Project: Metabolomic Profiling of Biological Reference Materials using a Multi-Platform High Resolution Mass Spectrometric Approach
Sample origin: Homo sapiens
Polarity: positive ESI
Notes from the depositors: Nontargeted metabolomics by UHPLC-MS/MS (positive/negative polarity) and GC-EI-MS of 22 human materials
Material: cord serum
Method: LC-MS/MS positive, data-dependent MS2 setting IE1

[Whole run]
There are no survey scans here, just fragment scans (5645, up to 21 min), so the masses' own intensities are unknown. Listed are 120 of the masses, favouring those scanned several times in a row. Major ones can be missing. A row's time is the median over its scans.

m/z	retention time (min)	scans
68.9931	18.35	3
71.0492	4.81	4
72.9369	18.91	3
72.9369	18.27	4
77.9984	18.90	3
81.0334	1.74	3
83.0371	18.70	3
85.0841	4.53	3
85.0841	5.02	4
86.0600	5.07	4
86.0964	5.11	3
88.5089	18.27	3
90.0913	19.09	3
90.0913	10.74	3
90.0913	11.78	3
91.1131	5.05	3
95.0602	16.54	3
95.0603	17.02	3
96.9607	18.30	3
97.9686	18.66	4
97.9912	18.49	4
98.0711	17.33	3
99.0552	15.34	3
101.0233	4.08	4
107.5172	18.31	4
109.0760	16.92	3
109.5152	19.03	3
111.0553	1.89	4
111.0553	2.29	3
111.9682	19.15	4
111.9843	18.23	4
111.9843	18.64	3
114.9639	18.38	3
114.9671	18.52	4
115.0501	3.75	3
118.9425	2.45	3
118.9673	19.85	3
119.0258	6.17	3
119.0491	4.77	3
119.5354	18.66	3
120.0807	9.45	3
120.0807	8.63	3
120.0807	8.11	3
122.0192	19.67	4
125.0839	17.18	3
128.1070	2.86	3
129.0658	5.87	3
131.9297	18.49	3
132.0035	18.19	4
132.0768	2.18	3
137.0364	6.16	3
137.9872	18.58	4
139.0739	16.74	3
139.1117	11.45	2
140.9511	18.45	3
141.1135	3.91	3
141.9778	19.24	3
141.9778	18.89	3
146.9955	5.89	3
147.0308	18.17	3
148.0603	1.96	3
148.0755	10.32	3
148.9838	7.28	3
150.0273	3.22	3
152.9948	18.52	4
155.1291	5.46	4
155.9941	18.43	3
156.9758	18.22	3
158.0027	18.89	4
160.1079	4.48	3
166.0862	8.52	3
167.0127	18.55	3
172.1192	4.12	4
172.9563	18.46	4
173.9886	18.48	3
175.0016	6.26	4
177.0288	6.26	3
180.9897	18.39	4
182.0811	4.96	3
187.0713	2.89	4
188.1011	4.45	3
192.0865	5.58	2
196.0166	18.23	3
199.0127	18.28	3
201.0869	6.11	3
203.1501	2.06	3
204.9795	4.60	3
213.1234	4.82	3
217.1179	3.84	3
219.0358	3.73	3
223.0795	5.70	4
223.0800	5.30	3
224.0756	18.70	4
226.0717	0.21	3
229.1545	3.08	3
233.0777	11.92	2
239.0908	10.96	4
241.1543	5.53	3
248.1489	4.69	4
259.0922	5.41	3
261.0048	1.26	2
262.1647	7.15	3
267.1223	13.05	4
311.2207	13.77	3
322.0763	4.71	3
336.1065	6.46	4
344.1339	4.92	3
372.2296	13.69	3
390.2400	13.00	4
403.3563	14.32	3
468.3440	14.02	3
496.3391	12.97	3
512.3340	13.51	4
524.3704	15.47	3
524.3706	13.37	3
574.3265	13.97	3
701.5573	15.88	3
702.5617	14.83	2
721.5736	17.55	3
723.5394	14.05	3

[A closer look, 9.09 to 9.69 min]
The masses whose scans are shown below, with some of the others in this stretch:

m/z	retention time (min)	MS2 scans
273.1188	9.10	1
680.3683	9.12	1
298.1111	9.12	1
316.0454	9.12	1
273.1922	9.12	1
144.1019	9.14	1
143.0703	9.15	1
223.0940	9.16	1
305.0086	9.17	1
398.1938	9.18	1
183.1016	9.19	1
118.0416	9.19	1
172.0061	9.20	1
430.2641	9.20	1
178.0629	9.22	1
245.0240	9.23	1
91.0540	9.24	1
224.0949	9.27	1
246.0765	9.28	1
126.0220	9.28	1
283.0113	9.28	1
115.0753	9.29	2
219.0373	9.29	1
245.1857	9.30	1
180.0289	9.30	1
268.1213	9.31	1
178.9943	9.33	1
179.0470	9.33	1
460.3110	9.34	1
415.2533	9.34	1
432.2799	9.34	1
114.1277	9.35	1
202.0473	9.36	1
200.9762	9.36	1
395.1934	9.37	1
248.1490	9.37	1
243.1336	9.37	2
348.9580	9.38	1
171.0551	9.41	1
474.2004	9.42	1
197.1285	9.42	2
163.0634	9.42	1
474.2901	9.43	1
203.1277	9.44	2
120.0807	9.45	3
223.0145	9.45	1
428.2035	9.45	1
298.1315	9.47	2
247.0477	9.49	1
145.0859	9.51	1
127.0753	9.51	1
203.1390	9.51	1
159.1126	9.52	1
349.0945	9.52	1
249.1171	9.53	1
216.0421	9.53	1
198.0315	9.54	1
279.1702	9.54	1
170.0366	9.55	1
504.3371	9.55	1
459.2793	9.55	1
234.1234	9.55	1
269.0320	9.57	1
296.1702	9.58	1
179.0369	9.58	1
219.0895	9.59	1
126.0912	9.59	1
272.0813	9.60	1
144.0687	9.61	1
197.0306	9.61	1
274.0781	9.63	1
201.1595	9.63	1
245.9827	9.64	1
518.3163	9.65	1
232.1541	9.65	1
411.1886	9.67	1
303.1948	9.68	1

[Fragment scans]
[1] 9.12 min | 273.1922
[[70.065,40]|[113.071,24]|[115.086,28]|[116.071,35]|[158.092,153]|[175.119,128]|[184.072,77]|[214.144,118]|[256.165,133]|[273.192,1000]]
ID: Level 3: C12H24N4O3 | [M+H]+ | Arg-C6:0 or isomer | CCCCCC(=O)NC(CCCNC(=N)N)C(=O)O.
Assigned peaks: 273.192 = C12H25N4O3+ precursor | 256.165 = C12H22N3O3+ loss of NH3 | 214.144 = C11H20NO3+ loss of CH5N3 | 175.119 = C6H15N4O2+ loss of C6H10O | 158.092 = C6H12N3O2+ | 116.071 = C5H10NO2+ | 115.086 = C5H11N2O+ | 113.071 = C5H9N2O+

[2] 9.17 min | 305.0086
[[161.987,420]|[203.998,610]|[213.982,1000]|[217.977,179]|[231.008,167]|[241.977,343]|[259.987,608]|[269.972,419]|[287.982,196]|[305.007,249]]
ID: Ion C11H11Cl2N2O4+, likely [M+H]+ of C11H10Cl2N2O4; structure open.
Assigned peaks: 305.007 = C11H11Cl2N2O4+ precursor | 287.982 = C11H8Cl2NO4+ loss of NH3 | 269.972 = C11H6Cl2NO3+ loss of H2O + NH3 | 259.987 = C10H8Cl2NO3+ loss of CH3NO | 241.977 = C10H6Cl2NO2+ loss of CH5NO2 | 231.008 = C9H9Cl2N2O+ loss of C2H2O3 | 217.977 = C8H6Cl2NO2+ loss of C3H5NO2 | 213.982 = C9H6Cl2NO+ loss of C2H5NO3 | 203.998 = C8H8Cl2NO+ | 161.987 = C6H6Cl2N+

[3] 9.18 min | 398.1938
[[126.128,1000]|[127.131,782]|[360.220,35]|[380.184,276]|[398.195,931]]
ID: Mass differences fit H2O to 380.184. Low-mass fragments fit 126.128 C8H16N+.

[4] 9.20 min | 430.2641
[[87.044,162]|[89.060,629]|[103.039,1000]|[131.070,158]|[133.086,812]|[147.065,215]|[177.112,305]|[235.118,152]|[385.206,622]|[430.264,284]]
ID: Ion C18H40NO10+, likely [M+NH4]+ of C18H36O10; structure open.
Assigned peaks: 430.264 = C18H40NO10+ precursor | 385.206 = C16H33O10+ loss of C2H7N | 235.118 = C10H19O6+ | 177.112 = C8H17O4+ | 147.065 = C6H11O4+ | 133.086 = C6H13O3+ | 131.070 = C6H11O3+ | 103.039 = C4H7O3+ | 89.060 = C4H9O2+ | 87.044 = C4H7O2+
Ranked candidates for C18H36O10 [M+NH4]+: CCOC(=O)COCCOCCOCCOCCOCCOCCOCCO: 0.35 | COC(=O)CCOCCOCCOCCOCCOCCOCCOCCO: 0.13 | not listed: 0.52

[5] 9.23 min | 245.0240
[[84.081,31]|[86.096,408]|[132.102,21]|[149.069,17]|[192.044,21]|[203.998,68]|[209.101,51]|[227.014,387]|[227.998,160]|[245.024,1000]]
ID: Mass differences fit NH3 to 227.998, H2O to 227.014.

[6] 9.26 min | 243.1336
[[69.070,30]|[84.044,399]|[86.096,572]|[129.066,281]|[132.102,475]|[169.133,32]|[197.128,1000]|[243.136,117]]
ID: Ion C11H19N2O4+, likely [M+H]+ of C11H18N2O4; structure open. Class: Carboxylic acids and derivatives.
Assigned peaks: 243.136 = C11H19N2O4+ precursor | 197.128 = C10H17N2O2+ loss of CH2O2 | 132.102 = C6H14NO2+ | 129.066 = C5H9N2O2+ | 86.096 = C5H12N+ | 84.044 = C4H6NO+
Ranked candidates for C11H18N2O4 [M+H]+: 3-(5-butan-2-yl-3,6-dioxopiperazin-2-yl)propanoic acid, CCC(C)C1NC(=O)C(CCC(=O)O)NC1=O: 0.06 | PyroglutamylIsoleucine, CCC(C)C(NC(=O)C1CCC(=O)N1)C(=O)O: 0.06 | Pyroglutamylleucine, CC(C)CC(NC(=O)C1CCC(=O)N1)C(=O)O: 0.05 | not listed: 0.83

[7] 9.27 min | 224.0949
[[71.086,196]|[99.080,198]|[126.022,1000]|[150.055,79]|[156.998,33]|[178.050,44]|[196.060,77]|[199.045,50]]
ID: Ion C8H18NO4S+, likely [M+H]+ of C8H17NO4S; structure open. Class: Fatty Acyls.
Assigned peaks: 126.022 = C2H8NO3S+ loss of C6H10O | 99.080 = C6H11O+ | 71.086 = C5H11+

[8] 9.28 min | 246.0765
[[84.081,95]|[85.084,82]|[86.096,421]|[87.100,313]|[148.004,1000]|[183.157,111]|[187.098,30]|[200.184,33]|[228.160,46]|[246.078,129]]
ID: Elutes with scan 7, and the two masses fit one molecule, C8H17NO4S, as [M+H]+ there and [M+Na]+ here. The ion is then C8H17NNaO4S+.
Assigned peaks: 246.078 = C8H17NNaO4S+ precursor | 148.004 = C2H7NNaO3S+ loss of C6H10O | 86.096 = C5H12N+ | 84.081 = C5H10N+

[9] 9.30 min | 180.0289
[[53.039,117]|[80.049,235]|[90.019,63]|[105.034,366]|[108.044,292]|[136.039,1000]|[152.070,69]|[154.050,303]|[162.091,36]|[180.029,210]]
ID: Best ion formula, uncertain: C8H6NO4+.
Assigned peaks: 180.029 = C8H6NO4+ precursor | 136.039 = C7H6NO2+ loss of CO2 | 108.044 = C6H6NO+ loss of C2O3 | 105.034 = C7H5O+ loss of CHNO3 | 80.049 = C5H6N+ loss of C3O4

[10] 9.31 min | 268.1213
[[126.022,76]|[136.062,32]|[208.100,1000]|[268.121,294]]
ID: Mass differences fit C2H4O2 to 208.100. Ranked ion formulas (unconfirmed): C10H22NO5S+, score 0.12.

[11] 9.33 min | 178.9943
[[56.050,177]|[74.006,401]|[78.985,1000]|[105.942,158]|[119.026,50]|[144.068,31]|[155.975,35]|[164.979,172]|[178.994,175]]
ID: Ranked ion formulas (unconfirmed): C4H7N2O2S2+, score 0.79. Top candidate: [M+H]+ of C4H6N2O2S2. Under C4H7N2O2S2+: assigned ions: 164.979 C3H5N2O2S2+, 105.942 CNOS2+, 78.985 CH3O2S+, 74.006 C2H4NS+, 56.050 C3H6N+.

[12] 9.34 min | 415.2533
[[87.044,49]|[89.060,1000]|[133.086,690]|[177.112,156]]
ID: C18H38O10, [M+H]+: Nonaethylene glycol or an isomer (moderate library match). O(CCO)CCOCCOCCOCCOCCOCCOCCOCCO. (Organooxygen compounds).
Assigned peaks: 177.112 = C8H17O4+ | 133.086 = C6H13O3+ | 89.060 = C4H9O2+ | 87.044 = C4H7O2+

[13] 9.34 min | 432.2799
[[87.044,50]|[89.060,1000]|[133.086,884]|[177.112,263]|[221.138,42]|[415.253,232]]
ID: Elutes with scan 12, and the two masses fit one molecule, C18H38O10, as [M+H]+ there and [M+NH4]+ here. Likely Nonaethylene glycol, OCCOCCOCCOCCOCCOCCOCCOCCOCCO (C18H38O10, [M+NH4]+). Class: Organooxygen compounds.
Assigned peaks: 415.253 = C18H39O10+ loss of NH3 | 221.138 = C10H21O5+ (piece *CCOCCOCCOCCOCCO) | 177.112 = C8H17O4+ (piece *CCOCCOCCOCCO) | 133.086 = C6H13O3+ (piece *CCOCCOCCO) | 89.060 = C4H9O2+ (piece *CCOCCO) | 87.044 = C4H7O2+
Ranked candidates for C18H38O10 [M+NH4]+: Nonaethylene glycol, OCCOCCOCCOCCOCCOCCOCCOCCOCCO: 0.88 | not listed: 0.12

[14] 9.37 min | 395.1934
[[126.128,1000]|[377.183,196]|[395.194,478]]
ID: Mass differences fit H2O to 377.183. Low-mass fragments fit 126.128 C8H16N+. Ranked ion formulas (unconfirmed): C21H28N2NaO4+, score 0.11.

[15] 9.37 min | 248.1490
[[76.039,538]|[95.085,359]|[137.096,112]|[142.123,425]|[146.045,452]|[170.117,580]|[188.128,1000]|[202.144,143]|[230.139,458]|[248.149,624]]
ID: Ion C11H22NO5+, likely [M+H]+ of C11H21NO5; structure open. Class: Carboxylic acids and derivatives.
Assigned peaks: 248.149 = C11H22NO5+ precursor | 230.139 = C11H20NO4+ loss of H2O | 202.144 = C10H20NO3+ loss of CH2O2 | 188.128 = C9H18NO3+ loss of C2H4O2 | 170.117 = C9H16NO2+ loss of C2H6O3 | 146.045 = C5H8NO4+ | 142.123 = C8H16NO+ | 137.096 = C9H13O+ | 95.085 = C7H11+ | 76.039 = C2H6NO2+
Ranked candidates for C11H21NO5 [M+H]+: CCCCCC(O)C(CC(=O)O)NCC(=O)O (in silico): 0.12 | CCCCC(O)CC(CC(=O)O)NCC(=O)O (in silico): 0.03 | not listed: 0.85

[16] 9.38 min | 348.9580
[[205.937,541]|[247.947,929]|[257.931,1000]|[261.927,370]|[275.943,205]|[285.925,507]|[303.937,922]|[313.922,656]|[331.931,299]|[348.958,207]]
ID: Ion C11H11BrClN2O4+, likely [M+H]+ of C11H10BrClN2O4; structure open.
Assigned peaks: 348.958 = C11H11BrClN2O4+ precursor | 331.931 = C11H8BrClNO4+ loss of NH3 | 313.922 = C11H6BrClNO3+ loss of H2O + NH3 | 303.937 = C10H8BrClNO3+ loss of CH3NO | 275.943 = C9H8BrClNO2+ loss of C2H3NO2 | 261.927 = C8H6BrClNO2+ loss of C3H5NO2 | 257.931 = C9H6BrClNO+ loss of C2H5NO3 | 247.947 = C8H8BrClNO+ | 205.937 = C6H6BrClN+

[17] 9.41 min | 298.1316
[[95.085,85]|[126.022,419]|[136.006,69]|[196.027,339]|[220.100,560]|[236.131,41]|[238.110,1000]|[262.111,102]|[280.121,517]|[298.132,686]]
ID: Ion C11H24NO6S+, likely [M+H]+ of C11H23NO6S; structure open.
Assigned peaks: 298.132 = C11H24NO6S+ precursor | 280.121 = C11H22NO5S+ loss of H2O | 262.111 = C11H20NO4S+ loss of 2 H2O | 238.110 = C9H20NO4S+ loss of C2H4O2 | 236.131 = C10H22NO3S+ loss of CH2O3 | 220.100 = C9H18NO3S+ loss of C2H6O3 | 196.027 = C5H10NO5S+ | 136.006 = C3H6NO3S+ | 126.022 = C2H8NO3S+ | 95.085 = C7H11+

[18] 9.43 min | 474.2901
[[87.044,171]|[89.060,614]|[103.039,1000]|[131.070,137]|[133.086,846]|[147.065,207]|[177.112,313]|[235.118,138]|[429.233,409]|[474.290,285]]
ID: Ion C20H44NO11+, likely [M+NH4]+ of C20H40O11; structure open.
Assigned peaks: 474.290 = C20H44NO11+ precursor | 429.233 = C18H37O11+ loss of C2H7N | 235.118 = C10H19O6+ | 177.112 = C8H17O4+ | 147.065 = C6H11O4+ | 133.086 = C6H13O3+ | 131.070 = C6H11O3+ | 103.039 = C4H7O3+ | 89.060 = C4H9O2+ | 87.044 = C4H7O2+
Ranked candidates for C20H40O11 [M+NH4]+: CCOC(=O)COCCOCCOCCOCCOCCOCCOCCOCCO (in silico): 0.19 | not listed: 0.81

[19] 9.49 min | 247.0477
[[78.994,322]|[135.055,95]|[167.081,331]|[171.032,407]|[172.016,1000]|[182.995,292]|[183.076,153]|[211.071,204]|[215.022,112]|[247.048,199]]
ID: Ion C9H12ClN2O4+, likely [M+H]+ of C9H11ClN2O4; structure open.
Assigned peaks: 247.048 = C9H12ClN2O4+ precursor | 215.022 = C8H8ClN2O3+ loss of CH4O | 211.071 = C9H11N2O4+ loss of HCl | 183.076 = C8H11N2O3+ loss of CHClO | 182.995 = C7H4ClN2O2+ | 172.016 = C7H7ClNO2+ loss of C2H5NO2 | 171.032 = C7H8ClN2O+ loss of C2H4O3 | 167.081 = C8H11N2O2+ loss of CHClO2 | 135.055 = C7H7N2O+ | 78.994 = C2H4ClO+

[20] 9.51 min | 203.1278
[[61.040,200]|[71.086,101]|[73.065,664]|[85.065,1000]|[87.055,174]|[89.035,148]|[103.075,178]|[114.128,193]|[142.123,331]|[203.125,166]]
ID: The ion is C10H19O4+.
Assigned peaks: 103.075 = C5H11O2+ | 85.065 = C5H9O+ | 73.065 = C4H9O+ | 71.086 = C5H11+

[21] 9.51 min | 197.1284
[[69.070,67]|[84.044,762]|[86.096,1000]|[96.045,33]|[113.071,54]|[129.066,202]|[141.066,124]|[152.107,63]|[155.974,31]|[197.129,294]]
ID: The ion is C10H17N2O2+. Class: Carboxylic acids and derivatives. May be an in-source fragment.
Assigned peaks: 197.129 = C10H17N2O2+ precursor | 152.107 = C9H14NO+ loss of CH3NO | 141.066 = C6H9N2O2+ loss of C4H8 | 129.066 = C5H9N2O2+ loss of C5H8 | 113.071 = C5H9N2O+ loss of C5H8O | 86.096 = C5H12N+ | 84.044 = C4H6NO+ | 69.070 = C5H9+

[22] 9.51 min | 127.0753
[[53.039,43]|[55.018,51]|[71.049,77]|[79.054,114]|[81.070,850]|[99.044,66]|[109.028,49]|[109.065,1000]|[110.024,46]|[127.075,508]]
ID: Ion C7H11O2+, likely [M+H]+ of C7H10O2; structure open.
Assigned peaks: 127.075 = C7H11O2+ precursor | 109.065 = C7H9O+ loss of H2O | 99.044 = C5H7O2+ loss of C2H4 | 81.070 = C6H9+ loss of CH2O2 | 79.054 = C6H7+ loss of CH4O2 | 71.049 = C4H7O+ loss of C3H4O | 55.018 = C3H3O+ loss of C4H8O | 53.039 = C4H5+ loss of C3H6O2
Ranked candidates for C7H10O2 [M+H]+: CC1CC(C)C(=O)C1=O: 0.16 | 1-Cyclohexene-1-carboxylic acid, O=C(O)C1=CCCCC1: 0.11 | 3,4-Dimethyl-1,2-cyclopentanedione, CC1CC(=O)C(=O)C1C: 0.05 | 3-Methyl-1,2-cyclohexanedione, CC1CCCC(=O)C1=O: 0.05 | 3,3-dimethylcyclopentane-1,2-dione, CC1(C)CCC(=O)C1=O: 0.03 | not listed: 0.60

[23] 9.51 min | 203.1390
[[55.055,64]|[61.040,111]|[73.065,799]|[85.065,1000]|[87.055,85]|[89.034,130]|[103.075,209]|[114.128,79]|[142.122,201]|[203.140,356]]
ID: The ion is C9H19N2O3+.
Assigned peaks: 203.140 = C9H19N2O3+ precursor | 142.122 = C8H16NO+ loss of CH3NO2 | 114.128 = C7H16N+ loss of C2H3NO3 | 103.075 = C5H11O2+ | 89.034 = C2H5N2O2+ | 87.055 = C3H7N2O+ | 85.065 = C5H9O+ | 73.065 = C4H9O+ | 55.055 = C4H7+

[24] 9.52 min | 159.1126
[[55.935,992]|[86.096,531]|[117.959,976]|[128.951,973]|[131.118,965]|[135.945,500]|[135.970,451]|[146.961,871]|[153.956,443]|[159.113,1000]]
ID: Best ion formula, uncertain: C7H15N2O2+. Some main peaks are unassigned, so the spectrum may be mixed.

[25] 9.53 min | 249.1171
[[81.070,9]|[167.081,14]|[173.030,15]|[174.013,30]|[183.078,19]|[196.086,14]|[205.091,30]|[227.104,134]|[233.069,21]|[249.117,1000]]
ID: Low-mass fragments fit 81.070 C6H9+.

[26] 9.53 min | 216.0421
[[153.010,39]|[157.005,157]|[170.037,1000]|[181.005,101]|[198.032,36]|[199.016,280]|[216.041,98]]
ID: [M+H]+ of 3-Chlorotyrosine (C9H10ClNO3); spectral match. NC(Cc1ccc(O)c(Cl)c1)C(=O)O A positional isomer or stereoisomer could give the same spectrum. Belongs to Organic acids and derivatives > Carboxylic acids and derivatives.
Assigned peaks: 216.041 = C9H11ClNO3+ precursor | 199.016 = C9H8ClO3+ loss of NH3 | 181.005 = C9H6ClO2+ loss of H2O + NH3 | 170.037 = C8H9ClNO+ loss of CH2O2 | 157.005 = C7H6ClO2+ loss of C2H5NO | 153.010 = C8H6ClO+ loss of CH5NO2

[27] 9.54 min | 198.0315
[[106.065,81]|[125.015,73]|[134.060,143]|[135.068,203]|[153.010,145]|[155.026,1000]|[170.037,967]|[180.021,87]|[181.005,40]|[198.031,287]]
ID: The ion is C9H9ClNO2+.
Assigned peaks: 198.031 = C9H9ClNO2+ precursor | 180.021 = C9H7ClNO+ loss of H2O | 170.037 = C8H9ClNO+ loss of CO | 155.026 = C8H8ClO+ loss of HNCO | 153.010 = C8H6ClO+ loss of CH3NO | 135.068 = C8H9NO+• | 134.060 = C8H8NO+ loss of CHClO | 125.015 = C7H6Cl+ loss of C2H3NO2 | 106.065 = C7H8N+ loss of C2HClO2

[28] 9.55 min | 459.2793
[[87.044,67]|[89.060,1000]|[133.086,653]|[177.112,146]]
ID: decaethylene glycol, OCCOCCOCCOCCOCCOCCOCCOCCOCCOCCO; C20H42O11, [M+H]+. No standard was run. Class: Organooxygen compounds.
Assigned peaks: 177.112 = C8H17O4+ (piece *CCOCCOCCOCCO) | 133.086 = C6H13O3+ (piece *CCOCCOCCO) | 89.060 = C4H9O2+ (piece *CCOCCO) | 87.044 = C4H7O2+
Ranked candidates for C20H42O11 [M+H]+: decaethylene glycol, OCCOCCOCCOCCOCCOCCOCCOCCOCCOCCO: 0.92 | not listed: 0.08

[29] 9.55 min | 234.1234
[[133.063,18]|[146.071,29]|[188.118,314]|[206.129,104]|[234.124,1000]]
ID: Ion C12H16N3O2+, likely [M+H]+ of C12H15N3O2; structure open.
Assigned peaks: 234.124 = C12H16N3O2+ precursor | 206.129 = C11H16N3O+ loss of CO | 188.118 = C11H14N3+ loss of CH2O2 | 146.071 = C8H8N3+ loss of C4H8O2

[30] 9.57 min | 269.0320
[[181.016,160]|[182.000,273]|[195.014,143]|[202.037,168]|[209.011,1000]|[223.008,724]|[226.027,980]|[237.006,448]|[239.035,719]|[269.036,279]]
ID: Ion C11H10ClN2O4+, likely [M+H]+ of C11H9ClN2O4; structure open.
Assigned peaks: 237.006 = C10H6ClN2O3+ loss of CH4O | 226.027 = C10H9ClNO3+ loss of HNCO | 209.011 = C9H6ClN2O2+ loss of C2H4O2 | 202.037 = C10H6N2O3+• | 182.000 = C8H5ClNO2+ loss of C3H5NO2 | 181.016 = C8H6ClN2O+ loss of C3H4O3

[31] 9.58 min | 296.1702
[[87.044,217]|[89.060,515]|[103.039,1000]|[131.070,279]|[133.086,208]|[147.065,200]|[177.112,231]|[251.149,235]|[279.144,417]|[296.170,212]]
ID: Tentatively 1,4,7,10,13,16-hexaoxacyclooctadecan-2-one, O=C1COCCOCCOCCOCCOCCO1 (C12H22O7, [M+NH4]+).
Assigned peaks: 296.170 = C12H26NO7+ precursor | 279.144 = C12H23O7+ loss of NH3 | 251.149 = C11H23O6+ loss of CH3NO | 177.112 = C8H17O4+ | 147.065 = C6H11O4+ | 133.086 = C6H13O3+ | 131.070 = C6H11O3+ | 103.039 = C4H7O3+ | 89.060 = C4H9O2+ | 87.044 = C4H7O2+
Ranked candidates for C12H22O7 [M+NH4]+: 1,4,7,10,13,16-hexaoxacyclooctadecan-2-one, O=C1COCCOCCOCCOCCOCCO1: 0.66 | not listed: 0.34

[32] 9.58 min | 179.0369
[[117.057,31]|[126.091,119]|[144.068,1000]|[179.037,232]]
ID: The ion is C9H8ClN2+.
Assigned peaks: 179.037 = C9H8ClN2+ precursor | 144.068 = C9H8N2+•
Ranked candidates for C9H7ClN2 [M+H]+: 5-chloroquinolin-8-amine, Nc1ccc(Cl)c2cccnc12: 0.13 | not listed: 0.87

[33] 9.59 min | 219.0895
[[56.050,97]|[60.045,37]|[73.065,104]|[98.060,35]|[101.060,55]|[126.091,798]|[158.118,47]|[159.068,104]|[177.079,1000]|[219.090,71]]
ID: Ion C9H16ClN2O2+, likely [M+H]+ of C9H15ClN2O2; structure open.
Assigned peaks: 219.090 = C9H16ClN2O2+ precursor | 177.079 = C7H14ClN2O+ loss of C2H2O | 159.068 = C7H12ClN2+ loss of C2H4O2 | 158.118 = C8H16NO2+ loss of CClN | 126.091 = C7H12NO+ loss of C2H4ClNO | 101.060 = C5H9O2+ | 73.065 = C4H9O+ | 56.050 = C3H6N+

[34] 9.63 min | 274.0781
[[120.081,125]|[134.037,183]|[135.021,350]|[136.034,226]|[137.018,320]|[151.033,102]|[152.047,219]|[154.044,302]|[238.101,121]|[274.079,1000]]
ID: Mass differences fit HCl to 238.101. Low-mass fragments fit 120.081 C8H10N+.

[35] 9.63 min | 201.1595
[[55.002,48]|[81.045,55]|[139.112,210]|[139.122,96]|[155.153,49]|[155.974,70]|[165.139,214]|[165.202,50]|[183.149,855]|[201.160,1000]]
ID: Ion C10H21N2O2+, likely [M+H]+ of C10H20N2O2; structure open.
Assigned peaks: 201.160 = C10H21N2O2+ precursor | 183.149 = C10H19N2O+ loss of H2O | 165.139 = C10H17N2+ loss of 2 H2O | 155.153 = C9H19N2+ loss of CH2O2 | 139.112 = C9H15O+ loss of CH6N2O | 81.045 = C4H5N2+

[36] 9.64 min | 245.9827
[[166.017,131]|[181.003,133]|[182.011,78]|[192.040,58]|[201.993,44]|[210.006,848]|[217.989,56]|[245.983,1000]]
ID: Ion C8H6Cl2N3O2+, likely [M+H]+ of C8H5Cl2N3O2; structure open.
Assigned peaks: 245.983 = C8H6Cl2N3O2+ precursor | 217.989 = C7H6Cl2N3O+ loss of CO | 210.006 = C8H5ClN3O2+ loss of HCl | 201.993 = C7H6Cl2N3+ loss of CO2 | 182.011 = C7H5ClN3O+ loss of CHClO | 181.003 = C7H4ClN3O+• | 166.017 = C7H5ClN3+ loss of CHClO2
Ranked candidates for C8H5Cl2N3O2 [M+H]+: Cn1nc(Cl)c2c(Cl)c(C(=O)O)cnc21: 0.17 | Cn1ncc2c(Cl)c(C(=O)O)c(Cl)nc21 (in silico): 0.04 | not listed: 0.79

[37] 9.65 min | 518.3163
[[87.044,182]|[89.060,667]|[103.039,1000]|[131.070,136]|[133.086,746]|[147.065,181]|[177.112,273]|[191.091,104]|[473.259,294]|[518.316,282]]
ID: Ion C22H48NO12+, likely [M+NH4]+ of C22H44O12; structure open. Class: Carboxylic acids and derivatives.
Assigned peaks: 518.316 = C22H48NO12+ precursor | 473.259 = C20H41O12+ loss of C2H7N | 191.091 = C8H15O5+ | 177.112 = C8H17O4+ | 147.065 = C6H11O4+ | 133.086 = C6H13O3+ | 131.070 = C6H11O3+ | 103.039 = C4H7O3+ | 89.060 = C4H9O2+ | 87.044 = C4H7O2+
Ranked candidates for C22H44O12 [M+NH4]+: CCOC(=O)COCCOCCOCCOCCOCCOCCOCCOCCOCCO (in silico): 0.20 | COC(=O)CCOCCOCCOCCOCCOCCOCCOCCOCCOCCO: 0.03 | not listed: 0.77

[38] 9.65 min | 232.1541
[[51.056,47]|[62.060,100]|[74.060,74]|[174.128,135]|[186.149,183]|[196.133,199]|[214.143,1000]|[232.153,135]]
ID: The ion is C11H22NO4+.
Assigned peaks: 232.153 = C11H22NO4+ precursor | 214.143 = C11H20NO3+ loss of H2O | 196.133 = C11H18NO2+ loss of 2 H2O | 186.149 = C10H20NO2+ loss of CH2O2 | 74.060 = C3H8NO+ | 62.060 = C2H8NO+

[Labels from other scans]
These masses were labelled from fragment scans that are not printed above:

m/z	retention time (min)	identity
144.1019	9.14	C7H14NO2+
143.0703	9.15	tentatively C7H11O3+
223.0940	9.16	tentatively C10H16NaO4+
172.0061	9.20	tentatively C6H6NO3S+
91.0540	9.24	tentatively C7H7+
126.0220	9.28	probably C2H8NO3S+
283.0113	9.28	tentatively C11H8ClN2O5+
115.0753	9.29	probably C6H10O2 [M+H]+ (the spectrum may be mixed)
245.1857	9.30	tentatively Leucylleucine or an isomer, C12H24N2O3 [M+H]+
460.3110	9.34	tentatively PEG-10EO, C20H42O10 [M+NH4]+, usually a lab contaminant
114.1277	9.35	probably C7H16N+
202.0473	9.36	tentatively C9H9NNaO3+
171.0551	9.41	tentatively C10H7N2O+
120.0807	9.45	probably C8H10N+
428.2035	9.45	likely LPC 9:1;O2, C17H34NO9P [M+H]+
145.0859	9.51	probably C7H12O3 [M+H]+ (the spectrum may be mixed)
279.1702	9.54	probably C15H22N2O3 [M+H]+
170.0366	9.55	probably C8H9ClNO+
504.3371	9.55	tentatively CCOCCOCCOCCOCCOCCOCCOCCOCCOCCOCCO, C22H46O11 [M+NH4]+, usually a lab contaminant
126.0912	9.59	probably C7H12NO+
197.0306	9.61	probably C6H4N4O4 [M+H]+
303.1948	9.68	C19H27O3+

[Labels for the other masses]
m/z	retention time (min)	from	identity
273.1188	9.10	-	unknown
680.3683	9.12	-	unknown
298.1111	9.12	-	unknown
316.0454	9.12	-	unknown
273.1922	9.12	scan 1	tentatively Arg-C6:0 or an isomer, C12H24N4O3 [M+H]+
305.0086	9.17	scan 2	probably C11H10Cl2N2O4 [M+H]+
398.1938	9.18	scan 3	unknown
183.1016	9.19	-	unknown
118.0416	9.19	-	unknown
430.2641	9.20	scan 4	probably C18H36O10 [M+NH4]+
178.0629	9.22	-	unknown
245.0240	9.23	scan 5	unknown
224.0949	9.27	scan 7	probably C8H17NO4S [M+H]+
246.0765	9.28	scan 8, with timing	probably [M+Na]+ of the molecule that gives 224.0949 (C8H17NO4S)
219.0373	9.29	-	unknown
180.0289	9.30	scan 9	tentatively C8H6NO4+
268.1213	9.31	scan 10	unknown
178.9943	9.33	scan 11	unknown
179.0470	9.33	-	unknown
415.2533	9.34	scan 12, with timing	probably [M+H]+ of the molecule that gives 432.2799 (likely Nonaethylene glycol), usually a lab contaminant
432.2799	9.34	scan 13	likely Nonaethylene glycol, C18H38O10 [M+NH4]+, usually a lab contaminant
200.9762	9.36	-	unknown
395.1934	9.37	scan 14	unknown
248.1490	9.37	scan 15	probably C11H21NO5 [M+H]+
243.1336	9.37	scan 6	probably C11H18N2O4 [M+H]+
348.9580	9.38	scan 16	probably C11H10BrClN2O4 [M+H]+
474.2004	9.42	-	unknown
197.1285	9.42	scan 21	C10H17N2O2+
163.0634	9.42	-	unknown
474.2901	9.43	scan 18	probably C20H40O11 [M+NH4]+
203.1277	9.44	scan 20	C10H19O4+
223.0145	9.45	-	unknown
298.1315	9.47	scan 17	probably C11H23NO6S [M+H]+
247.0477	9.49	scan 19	probably C9H11ClN2O4 [M+H]+
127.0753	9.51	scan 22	probably C7H10O2 [M+H]+
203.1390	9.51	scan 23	C9H19N2O3+
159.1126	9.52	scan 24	tentatively C7H15N2O2+ (the spectrum may be mixed)
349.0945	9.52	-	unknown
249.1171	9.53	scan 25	unknown
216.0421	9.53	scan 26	putatively 3-Chlorotyrosine, C9H10ClNO3 [M+H]+
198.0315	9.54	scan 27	C9H9ClNO2+
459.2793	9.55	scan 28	decaethylene glycol, C20H42O11 [M+H]+, usually a lab contaminant
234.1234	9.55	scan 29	probably C12H15N3O2 [M+H]+
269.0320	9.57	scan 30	probably C11H9ClN2O4 [M+H]+
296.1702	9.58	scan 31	tentatively 1,4,7,10,13,16-hexaoxacyclooctadecan-2-one, C12H22O7 [M+NH4]+, usually a lab contaminant
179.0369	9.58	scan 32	C9H8ClN2+
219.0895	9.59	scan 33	probably C9H15ClN2O2 [M+H]+
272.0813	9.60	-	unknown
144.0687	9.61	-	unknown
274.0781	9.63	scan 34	unknown
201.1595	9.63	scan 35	probably C10H20N2O2 [M+H]+
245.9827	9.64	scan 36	probably C8H5Cl2N3O2 [M+H]+
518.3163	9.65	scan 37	probably C22H44O12 [M+NH4]+
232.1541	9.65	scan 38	C11H22NO4+
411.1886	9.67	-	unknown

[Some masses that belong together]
- At 9.27 min, 2 masses probably come from one molecule, C8H17NO4S: 224.0949 [M+H]+ and 246.0765 [M+Na]+.
- At 9.34 min, 2 masses probably come from one molecule, likely Nonaethylene glycol (C18H38O10), usually a lab contaminant: 432.2799 [M+NH4]+ and 415.2533 [M+H]+.